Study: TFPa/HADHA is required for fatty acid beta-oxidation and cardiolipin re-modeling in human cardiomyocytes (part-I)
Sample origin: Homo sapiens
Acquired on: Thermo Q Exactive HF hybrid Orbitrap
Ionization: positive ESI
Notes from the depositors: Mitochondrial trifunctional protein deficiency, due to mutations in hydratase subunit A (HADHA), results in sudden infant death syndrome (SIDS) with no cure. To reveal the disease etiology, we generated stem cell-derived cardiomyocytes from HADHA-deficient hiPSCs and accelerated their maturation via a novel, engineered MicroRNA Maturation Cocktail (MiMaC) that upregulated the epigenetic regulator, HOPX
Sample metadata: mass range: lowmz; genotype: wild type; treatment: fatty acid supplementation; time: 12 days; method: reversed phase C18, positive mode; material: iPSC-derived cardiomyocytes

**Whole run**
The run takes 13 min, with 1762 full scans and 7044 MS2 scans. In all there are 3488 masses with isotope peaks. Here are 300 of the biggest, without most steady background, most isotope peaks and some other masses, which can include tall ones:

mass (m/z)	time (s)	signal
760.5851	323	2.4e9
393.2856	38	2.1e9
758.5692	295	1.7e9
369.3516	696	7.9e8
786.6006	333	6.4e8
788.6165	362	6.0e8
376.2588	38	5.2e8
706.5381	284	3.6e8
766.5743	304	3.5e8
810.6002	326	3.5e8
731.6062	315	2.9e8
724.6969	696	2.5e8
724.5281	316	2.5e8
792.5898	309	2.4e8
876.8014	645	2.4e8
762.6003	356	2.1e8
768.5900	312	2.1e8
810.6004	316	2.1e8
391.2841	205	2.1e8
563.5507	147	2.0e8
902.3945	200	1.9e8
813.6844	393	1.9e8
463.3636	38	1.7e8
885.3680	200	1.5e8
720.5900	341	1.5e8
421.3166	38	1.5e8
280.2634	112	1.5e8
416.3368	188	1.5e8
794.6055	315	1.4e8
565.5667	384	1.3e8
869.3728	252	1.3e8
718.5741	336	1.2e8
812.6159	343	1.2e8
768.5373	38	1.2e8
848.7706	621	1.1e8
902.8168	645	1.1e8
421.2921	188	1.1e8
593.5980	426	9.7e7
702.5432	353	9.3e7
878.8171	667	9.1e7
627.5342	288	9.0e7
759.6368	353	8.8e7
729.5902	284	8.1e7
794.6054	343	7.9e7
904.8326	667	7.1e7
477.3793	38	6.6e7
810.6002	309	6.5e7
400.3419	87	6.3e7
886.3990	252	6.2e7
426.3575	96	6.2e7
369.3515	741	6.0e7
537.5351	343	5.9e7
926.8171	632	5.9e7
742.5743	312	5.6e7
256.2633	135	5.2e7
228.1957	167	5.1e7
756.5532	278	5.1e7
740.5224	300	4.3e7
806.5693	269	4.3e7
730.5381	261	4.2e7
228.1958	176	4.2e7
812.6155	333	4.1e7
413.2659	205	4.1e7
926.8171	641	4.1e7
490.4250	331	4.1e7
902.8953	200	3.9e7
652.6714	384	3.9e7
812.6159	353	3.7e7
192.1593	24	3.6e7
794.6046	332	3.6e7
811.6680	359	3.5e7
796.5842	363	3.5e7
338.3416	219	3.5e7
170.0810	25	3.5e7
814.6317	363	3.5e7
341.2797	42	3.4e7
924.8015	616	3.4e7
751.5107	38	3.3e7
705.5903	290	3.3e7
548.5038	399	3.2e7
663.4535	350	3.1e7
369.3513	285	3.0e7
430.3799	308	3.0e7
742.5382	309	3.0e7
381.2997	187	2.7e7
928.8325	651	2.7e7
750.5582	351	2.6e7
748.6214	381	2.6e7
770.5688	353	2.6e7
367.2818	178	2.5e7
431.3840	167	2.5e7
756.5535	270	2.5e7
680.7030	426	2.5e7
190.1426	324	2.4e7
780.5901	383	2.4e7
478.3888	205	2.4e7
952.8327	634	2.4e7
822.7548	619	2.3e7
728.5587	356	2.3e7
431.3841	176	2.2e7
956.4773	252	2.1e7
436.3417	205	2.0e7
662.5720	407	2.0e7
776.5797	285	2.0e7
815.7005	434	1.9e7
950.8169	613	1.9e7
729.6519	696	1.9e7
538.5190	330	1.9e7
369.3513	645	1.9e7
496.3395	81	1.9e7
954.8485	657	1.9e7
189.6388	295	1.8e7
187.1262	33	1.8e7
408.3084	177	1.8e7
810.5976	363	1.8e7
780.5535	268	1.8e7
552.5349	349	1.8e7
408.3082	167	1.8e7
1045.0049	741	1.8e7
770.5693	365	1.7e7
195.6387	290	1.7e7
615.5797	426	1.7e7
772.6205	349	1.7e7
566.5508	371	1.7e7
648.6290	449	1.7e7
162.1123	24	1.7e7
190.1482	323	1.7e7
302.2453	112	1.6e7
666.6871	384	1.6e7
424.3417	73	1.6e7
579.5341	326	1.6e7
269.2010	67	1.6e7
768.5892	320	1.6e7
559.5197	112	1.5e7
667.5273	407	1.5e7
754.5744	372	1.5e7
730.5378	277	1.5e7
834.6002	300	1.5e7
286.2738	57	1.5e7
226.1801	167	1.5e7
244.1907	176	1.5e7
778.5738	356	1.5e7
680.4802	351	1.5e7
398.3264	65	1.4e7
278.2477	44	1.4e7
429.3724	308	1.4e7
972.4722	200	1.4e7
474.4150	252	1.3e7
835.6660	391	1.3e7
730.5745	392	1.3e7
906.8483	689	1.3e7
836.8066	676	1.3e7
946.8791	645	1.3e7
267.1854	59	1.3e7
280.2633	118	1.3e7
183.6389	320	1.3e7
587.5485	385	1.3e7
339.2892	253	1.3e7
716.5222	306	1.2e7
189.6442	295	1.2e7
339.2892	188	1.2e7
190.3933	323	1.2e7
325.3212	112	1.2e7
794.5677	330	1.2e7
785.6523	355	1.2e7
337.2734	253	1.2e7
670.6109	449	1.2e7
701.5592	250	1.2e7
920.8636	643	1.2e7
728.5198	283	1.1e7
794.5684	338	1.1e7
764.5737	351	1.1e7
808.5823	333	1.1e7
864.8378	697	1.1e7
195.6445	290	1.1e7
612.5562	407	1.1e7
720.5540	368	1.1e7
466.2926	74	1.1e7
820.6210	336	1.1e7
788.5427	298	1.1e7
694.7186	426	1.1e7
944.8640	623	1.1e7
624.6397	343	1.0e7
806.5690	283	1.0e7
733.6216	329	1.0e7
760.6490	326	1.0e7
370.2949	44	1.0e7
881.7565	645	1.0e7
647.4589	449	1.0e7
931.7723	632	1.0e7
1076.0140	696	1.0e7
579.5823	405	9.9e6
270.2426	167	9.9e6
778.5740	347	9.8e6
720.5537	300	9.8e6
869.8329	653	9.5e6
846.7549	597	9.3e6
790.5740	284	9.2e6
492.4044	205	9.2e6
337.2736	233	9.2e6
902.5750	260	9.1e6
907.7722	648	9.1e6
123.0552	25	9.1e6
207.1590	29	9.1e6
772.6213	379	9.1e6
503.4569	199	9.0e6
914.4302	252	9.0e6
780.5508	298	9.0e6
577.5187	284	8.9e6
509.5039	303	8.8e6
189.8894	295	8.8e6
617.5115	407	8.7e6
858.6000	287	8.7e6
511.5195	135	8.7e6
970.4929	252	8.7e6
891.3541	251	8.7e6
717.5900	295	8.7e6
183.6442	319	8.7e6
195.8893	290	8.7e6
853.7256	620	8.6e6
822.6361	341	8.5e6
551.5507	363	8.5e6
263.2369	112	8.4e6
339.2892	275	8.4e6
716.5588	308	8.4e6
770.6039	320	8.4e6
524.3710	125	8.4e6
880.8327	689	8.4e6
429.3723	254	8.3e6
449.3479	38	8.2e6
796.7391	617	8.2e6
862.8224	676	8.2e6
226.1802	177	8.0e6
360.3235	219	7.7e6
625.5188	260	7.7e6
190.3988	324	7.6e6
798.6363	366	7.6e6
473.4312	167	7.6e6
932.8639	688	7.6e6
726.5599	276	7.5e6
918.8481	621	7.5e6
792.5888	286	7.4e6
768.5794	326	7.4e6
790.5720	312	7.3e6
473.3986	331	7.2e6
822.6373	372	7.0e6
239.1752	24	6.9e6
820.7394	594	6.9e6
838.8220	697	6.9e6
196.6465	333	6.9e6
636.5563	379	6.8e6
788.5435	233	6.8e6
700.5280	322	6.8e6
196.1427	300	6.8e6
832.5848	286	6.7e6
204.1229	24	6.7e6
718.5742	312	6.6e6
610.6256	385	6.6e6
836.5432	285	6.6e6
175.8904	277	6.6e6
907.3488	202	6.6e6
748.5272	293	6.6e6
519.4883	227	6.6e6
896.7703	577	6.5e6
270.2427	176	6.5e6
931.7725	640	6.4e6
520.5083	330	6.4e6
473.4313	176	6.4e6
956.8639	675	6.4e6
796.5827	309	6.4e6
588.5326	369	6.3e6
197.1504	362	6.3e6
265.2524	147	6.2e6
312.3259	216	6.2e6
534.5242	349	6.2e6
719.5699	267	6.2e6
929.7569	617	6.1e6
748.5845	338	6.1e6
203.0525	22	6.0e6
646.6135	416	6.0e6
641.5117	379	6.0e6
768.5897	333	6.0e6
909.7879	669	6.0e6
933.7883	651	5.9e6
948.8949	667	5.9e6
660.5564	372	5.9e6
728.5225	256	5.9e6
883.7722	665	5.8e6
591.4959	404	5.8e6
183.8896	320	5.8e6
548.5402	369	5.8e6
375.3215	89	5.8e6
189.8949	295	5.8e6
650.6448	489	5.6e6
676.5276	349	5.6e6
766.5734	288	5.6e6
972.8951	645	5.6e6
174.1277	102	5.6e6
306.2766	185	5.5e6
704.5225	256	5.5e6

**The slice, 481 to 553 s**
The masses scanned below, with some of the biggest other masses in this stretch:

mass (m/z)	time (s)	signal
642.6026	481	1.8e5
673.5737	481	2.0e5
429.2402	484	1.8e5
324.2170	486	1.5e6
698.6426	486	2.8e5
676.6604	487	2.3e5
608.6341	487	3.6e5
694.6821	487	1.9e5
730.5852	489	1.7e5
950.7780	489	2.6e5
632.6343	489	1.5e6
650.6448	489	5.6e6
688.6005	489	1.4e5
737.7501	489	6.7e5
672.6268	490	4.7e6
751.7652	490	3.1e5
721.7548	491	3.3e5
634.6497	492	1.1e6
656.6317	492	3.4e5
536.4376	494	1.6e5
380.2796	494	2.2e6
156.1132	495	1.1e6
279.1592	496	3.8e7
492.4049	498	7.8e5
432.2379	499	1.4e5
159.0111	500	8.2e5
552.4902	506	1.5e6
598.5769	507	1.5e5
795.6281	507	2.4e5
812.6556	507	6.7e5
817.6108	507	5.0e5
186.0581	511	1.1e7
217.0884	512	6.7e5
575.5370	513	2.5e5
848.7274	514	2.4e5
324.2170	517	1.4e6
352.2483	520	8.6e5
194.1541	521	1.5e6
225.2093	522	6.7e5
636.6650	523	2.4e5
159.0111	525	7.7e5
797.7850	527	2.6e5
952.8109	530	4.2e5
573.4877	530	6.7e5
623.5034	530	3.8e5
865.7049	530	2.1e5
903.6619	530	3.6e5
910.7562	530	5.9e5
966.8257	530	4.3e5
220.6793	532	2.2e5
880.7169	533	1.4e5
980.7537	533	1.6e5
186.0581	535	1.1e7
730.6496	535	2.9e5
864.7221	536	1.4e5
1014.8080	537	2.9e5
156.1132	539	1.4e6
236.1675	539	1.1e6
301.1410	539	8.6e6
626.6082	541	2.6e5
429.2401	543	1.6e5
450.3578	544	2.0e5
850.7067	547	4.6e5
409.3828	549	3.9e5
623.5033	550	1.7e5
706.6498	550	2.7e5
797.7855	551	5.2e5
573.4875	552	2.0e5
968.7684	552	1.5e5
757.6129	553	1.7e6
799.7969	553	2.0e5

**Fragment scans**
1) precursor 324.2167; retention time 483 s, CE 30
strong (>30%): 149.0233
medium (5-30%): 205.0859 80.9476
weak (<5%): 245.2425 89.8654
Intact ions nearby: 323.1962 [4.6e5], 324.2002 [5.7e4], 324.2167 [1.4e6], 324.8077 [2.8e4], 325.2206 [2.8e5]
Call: Likely formula C18H26O4 ([M+NH4]+, ion C18H30NO4+). (p = 0.97). Class: Benzene and substituted derivatives.
Possible structures for C18H26O4 [M+NH4]+ (probability): 1-O-butyl 2-O-hexyl benzene-1,2-dicarboxylate, CCCCCCOC(=O)c1ccccc1C(=O)OCCCC, p=0.12 | not listed, p=0.88

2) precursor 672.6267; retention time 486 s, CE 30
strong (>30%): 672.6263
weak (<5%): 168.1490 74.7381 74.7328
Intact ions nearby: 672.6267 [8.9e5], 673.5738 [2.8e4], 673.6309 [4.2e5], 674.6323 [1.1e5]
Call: Ion formula C42H83NNaO3+; adduct and structure open. Another ion of the same compound would help confirm this.

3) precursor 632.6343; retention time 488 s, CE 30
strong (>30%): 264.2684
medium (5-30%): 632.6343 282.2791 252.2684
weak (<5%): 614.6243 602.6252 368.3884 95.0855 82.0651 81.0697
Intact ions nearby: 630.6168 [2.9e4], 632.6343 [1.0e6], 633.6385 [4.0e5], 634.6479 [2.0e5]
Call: Ion formula C42H82NO2+; adduct and structure open. (p = 1.00) Class: Sphingolipids.

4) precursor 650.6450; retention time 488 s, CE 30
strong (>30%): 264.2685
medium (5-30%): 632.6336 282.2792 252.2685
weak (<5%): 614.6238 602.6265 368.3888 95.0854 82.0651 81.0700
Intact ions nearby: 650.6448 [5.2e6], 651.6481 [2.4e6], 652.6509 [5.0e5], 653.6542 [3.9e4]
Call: Appears at about the same time as scan 2, and the two masses fit one molecule, C42H83NO3, as [M+Na]+ there and [M+H]+ here. The fragments point to ceramide: Cer 18:1;O2/24:0, C42H83NO3, [M+H]+.

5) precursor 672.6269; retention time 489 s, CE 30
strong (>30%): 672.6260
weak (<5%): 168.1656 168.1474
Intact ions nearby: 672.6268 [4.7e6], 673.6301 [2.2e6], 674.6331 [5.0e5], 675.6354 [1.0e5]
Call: Comes out with scan 4, and together they fit one molecule, C42H83NO3, as [M+H]+ there and [M+Na]+ here. The ion is then C42H83NNaO3+.

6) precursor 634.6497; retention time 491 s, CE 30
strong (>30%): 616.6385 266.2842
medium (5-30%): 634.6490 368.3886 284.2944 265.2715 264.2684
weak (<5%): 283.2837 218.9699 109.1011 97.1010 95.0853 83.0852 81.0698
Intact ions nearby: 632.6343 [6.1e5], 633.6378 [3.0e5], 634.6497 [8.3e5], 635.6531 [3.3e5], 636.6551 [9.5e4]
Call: Ion formula C42H84NO2+; adduct and structure open. (p = 1.00)

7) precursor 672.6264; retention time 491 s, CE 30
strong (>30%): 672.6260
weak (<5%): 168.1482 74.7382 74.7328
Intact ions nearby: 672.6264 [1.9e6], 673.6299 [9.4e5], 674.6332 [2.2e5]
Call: Comes out with scan 4, and together they fit one molecule, C42H83NO3, as [M+H]+ there and [M+Na]+ here. That would make the ion C42H83NNaO3+.

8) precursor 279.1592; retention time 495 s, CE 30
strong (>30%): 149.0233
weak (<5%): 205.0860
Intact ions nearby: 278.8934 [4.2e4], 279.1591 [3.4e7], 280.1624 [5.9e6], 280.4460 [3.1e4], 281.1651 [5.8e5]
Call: [M+H]+ of C16H22O4; a weak lead is Dibutyl phthalate, CCCCOC(=O)c1ccccc1C(=O)OCCCC or something close to it. (p = 0.57). Class: Benzene and substituted derivatives.
Possible structures for C16H22O4 [M+H]+ (probability): Dibutyl phthalate, CCCCOC(=O)c1ccccc1C(=O)OCCCC, p=0.44 | Diisobutyl phthalate, CC(C)COC(=O)c1ccccc1C(=O)OCC(C)C, p=0.06 | Octyl hydrogen phthalate, CCCCCCCCOC(=O)c1ccccc1C(=O)O, p=0.05 | not listed, p=0.45

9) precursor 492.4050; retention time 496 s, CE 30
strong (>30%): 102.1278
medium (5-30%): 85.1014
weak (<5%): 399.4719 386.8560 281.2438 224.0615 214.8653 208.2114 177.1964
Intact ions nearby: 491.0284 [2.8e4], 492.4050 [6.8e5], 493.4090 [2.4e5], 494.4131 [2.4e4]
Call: Tentative composition C30H54NO4+. A better scan would help confirm this. (p = 0.82)

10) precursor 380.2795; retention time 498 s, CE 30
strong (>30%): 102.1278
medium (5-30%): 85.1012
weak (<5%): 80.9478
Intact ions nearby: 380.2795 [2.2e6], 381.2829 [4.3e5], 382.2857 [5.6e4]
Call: Tentative composition C22H38NO4+. (p = 0.74)

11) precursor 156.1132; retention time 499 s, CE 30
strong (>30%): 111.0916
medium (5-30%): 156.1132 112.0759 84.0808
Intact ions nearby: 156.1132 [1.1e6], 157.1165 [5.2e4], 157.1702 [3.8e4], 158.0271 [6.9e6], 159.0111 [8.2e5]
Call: Likely formula C7H13N3O ([M+H]+, ion C7H14N3O+). (p = 0.71) Class: Carboxylic acids and derivatives.

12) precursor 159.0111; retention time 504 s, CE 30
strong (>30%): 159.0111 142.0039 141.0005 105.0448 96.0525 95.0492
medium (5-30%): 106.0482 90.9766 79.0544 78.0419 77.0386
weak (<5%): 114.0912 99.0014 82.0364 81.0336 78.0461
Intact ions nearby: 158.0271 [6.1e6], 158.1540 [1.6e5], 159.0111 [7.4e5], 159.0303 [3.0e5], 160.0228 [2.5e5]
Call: Best structure, with high confidence: Benzenesulfonic acid, O=S(=O)(O)c1ccccc1 (C6H6O3S, [M+H]+).

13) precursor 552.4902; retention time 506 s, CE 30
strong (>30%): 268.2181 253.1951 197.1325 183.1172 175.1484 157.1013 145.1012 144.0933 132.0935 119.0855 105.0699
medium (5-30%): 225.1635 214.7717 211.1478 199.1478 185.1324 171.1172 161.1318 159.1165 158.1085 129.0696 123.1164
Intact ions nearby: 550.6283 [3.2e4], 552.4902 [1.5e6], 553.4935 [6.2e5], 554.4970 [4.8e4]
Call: Tentative formulas, best first: C34H67NO2P+, score 0.17. Small ions: 171.1172 C13H15+, 157.1013 C12H13+, 145.1012 C11H13+, 119.0855 C9H11+, 105.0699 C8H9+.

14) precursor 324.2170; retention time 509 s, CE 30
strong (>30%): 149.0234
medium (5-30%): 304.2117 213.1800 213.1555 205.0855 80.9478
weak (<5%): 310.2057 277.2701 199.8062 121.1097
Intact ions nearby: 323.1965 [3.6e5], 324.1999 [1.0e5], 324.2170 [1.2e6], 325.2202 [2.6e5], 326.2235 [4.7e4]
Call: Likely formula C18H26O4 ([M+NH4]+, ion C18H30NO4+). (p = 0.90) Class: Benzene and substituted derivatives. A better scan would help confirm this.

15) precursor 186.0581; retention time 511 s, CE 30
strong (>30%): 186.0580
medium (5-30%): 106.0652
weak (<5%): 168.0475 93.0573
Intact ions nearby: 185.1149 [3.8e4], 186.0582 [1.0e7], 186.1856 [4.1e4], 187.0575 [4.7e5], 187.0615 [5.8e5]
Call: Tentative composition C8H12NO2S+. The call may need more than this one scan. (p = 0.81)

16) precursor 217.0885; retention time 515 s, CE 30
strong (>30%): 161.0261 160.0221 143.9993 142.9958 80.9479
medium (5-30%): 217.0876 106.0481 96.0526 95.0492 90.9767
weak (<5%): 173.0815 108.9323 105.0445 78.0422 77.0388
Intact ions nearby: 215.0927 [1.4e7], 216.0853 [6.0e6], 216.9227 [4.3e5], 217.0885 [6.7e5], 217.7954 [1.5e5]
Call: Neutral losses: C4H8 to 161.0261. Small ions: 95.0492 C6H7O+.

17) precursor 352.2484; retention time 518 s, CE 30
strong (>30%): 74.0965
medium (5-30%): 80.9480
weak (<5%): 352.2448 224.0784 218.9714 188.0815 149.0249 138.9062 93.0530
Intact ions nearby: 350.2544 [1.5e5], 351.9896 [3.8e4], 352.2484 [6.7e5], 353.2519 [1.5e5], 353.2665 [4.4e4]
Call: Tentative composition C20H34NO4+. A better scan would help confirm this. (p = 0.90)

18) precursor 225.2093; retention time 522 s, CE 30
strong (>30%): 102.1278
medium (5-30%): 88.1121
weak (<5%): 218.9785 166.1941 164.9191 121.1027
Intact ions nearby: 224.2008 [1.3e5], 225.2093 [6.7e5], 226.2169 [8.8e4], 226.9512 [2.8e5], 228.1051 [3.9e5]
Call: Small ions: 102.1278 C6H16N+, 88.1121 C5H14N+.

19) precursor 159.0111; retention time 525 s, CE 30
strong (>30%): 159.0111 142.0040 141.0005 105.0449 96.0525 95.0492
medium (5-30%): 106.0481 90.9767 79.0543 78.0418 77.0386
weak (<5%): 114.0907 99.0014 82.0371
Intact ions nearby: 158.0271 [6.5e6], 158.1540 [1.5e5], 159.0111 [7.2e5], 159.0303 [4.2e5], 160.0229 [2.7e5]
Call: Best structure, with high confidence: Benzenesulfonic acid, O=S(=O)(O)c1ccccc1 (C6H6O3S, [M+H]+).

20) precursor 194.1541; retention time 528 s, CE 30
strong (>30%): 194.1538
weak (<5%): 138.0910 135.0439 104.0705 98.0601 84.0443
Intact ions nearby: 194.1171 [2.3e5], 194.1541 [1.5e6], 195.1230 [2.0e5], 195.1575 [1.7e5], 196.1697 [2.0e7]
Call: Tentative composition C12H20NO+. The call may need more than this one scan.

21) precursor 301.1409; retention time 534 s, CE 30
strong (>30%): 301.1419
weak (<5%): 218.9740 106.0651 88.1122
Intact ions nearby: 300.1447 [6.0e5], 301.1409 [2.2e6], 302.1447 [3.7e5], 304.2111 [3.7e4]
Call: Ion formula C16H22NaO4+; adduct and structure open. A better scan would help confirm this.

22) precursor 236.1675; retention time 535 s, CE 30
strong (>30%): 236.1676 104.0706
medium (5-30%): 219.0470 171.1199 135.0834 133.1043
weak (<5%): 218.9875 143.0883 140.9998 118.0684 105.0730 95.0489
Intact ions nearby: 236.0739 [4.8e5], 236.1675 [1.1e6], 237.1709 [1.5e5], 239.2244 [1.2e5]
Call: Tentative formulas, best first: C11H26NO2S+, score 0.55. Small ions: 104.0706 C4H10NO2+.

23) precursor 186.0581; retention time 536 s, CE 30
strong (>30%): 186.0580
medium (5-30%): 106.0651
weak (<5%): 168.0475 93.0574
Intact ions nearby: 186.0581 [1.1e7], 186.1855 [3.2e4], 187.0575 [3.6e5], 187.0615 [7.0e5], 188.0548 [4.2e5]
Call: Tentative composition C8H12NO2S+. The call may need more than this one scan. (p = 0.82)

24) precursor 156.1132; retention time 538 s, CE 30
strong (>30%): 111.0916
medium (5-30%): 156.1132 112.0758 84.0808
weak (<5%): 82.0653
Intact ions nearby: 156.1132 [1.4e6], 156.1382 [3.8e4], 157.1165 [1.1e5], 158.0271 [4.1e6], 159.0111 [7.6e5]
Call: Likely formula C7H13N3O ([M+H]+, ion C7H14N3O+). (p = 0.71) Class: Carboxylic acids and derivatives.

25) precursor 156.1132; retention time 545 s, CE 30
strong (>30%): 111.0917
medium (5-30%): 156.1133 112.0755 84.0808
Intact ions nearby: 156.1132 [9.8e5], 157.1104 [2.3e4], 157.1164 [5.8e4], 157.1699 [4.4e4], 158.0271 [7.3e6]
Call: Likely formula C7H13N3O ([M+H]+, ion C7H14N3O+). (p = 0.71) Class: Carboxylic acids and derivatives.

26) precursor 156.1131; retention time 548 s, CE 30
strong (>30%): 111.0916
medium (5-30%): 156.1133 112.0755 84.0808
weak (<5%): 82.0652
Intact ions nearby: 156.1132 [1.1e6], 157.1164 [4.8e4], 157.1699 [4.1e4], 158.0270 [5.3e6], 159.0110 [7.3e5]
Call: Likely formula C7H13N3O ([M+H]+, ion C7H14N3O+). (p = 0.71) Class: Carboxylic acids and derivatives.

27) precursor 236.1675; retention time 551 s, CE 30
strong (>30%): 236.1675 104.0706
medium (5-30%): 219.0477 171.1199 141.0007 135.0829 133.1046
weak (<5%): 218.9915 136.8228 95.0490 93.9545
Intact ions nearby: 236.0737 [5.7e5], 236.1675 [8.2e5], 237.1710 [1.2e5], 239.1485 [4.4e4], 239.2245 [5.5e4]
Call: Tentative formulas, best first: C11H26NO2S+, score 0.37. Small ions: 104.0706 C4H10NO2+.

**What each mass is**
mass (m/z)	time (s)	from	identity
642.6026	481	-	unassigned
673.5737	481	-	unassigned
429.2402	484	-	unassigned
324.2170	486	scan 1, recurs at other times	probably C18H26O4 [M+NH4]+ (perhaps background, or a peak's tail)
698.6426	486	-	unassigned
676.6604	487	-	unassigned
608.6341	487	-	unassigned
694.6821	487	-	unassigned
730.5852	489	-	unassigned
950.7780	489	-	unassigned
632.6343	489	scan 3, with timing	probably [M+H-H2O]+ of the molecule that gives 650.6448 (Cer 18:1;O2/24:0)
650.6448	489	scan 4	Cer 18:1;O2/24:0, C42H83NO3 [M+H]+
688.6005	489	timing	probably [M+K]+ of the molecule that gives 650.6448 (Cer 18:1;O2/24:0)
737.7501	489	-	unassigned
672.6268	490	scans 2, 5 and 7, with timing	probably [M+Na]+ of the molecule that gives 650.6448 (Cer 18:1;O2/24:0)
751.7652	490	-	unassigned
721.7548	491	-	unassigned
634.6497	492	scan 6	C42H84NO2+
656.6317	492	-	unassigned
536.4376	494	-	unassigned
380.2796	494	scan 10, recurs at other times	tentatively C22H38NO4+ (perhaps background, or a peak's tail)
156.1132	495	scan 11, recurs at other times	probably C7H13N3O [M+H]+ (perhaps background, or a peak's tail)
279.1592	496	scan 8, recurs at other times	tentatively Dibutyl phthalate or an isomer, C16H22O4 [M+H]+, usually a lab contaminant (perhaps background, or a peak's tail)
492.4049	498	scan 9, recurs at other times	tentatively C30H54NO4+ (perhaps background, or a peak's tail)
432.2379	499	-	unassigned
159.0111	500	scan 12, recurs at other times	likely Benzenesulfonic acid, C6H6O3S [M+H]+, usually a lab contaminant (perhaps background, or a peak's tail)
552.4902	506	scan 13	unassigned
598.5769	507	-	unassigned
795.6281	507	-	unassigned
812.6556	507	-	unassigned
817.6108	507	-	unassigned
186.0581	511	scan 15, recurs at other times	tentatively C8H12NO2S+ (perhaps background, or a peak's tail)
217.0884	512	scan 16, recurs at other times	unassigned (perhaps background, or a peak's tail)
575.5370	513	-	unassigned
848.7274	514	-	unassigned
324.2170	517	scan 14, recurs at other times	probably C18H26O4 [M+NH4]+ (perhaps background, or a peak's tail)
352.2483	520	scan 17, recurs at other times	tentatively C20H34NO4+ (perhaps background, or a peak's tail)
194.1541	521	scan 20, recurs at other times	tentatively C12H20NO+ (perhaps background, or a peak's tail)
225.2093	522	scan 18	unassigned
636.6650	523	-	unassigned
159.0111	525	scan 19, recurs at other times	likely Benzenesulfonic acid, C6H6O3S [M+H]+, usually a lab contaminant (perhaps background, or a peak's tail)
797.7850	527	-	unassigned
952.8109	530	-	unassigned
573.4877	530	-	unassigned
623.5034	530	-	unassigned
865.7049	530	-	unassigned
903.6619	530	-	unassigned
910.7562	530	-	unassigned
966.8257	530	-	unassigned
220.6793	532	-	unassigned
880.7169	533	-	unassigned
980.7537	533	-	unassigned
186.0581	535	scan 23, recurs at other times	tentatively C8H12NO2S+ (perhaps background, or a peak's tail)
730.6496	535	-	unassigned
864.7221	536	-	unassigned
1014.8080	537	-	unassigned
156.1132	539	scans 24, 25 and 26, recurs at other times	probably C7H13N3O [M+H]+ (perhaps background, or a peak's tail)
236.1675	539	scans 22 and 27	unassigned
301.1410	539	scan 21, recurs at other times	probably C16H22NaO4+ (perhaps background, or a peak's tail)
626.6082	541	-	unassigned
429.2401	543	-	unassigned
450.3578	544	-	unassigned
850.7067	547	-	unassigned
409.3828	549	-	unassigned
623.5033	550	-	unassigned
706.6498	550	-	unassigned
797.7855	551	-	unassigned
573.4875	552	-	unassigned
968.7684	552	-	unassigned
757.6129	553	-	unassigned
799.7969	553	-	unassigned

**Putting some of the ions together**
- At 489 s, 4 masses probably come from one molecule, Cer 18:1;O2/24:0 (C42H83NO3): 650.6448 [M+H]+, 672.6268 [M+Na]+, 688.6005 [M+K]+ and 632.6343 [M+H-H2O]+.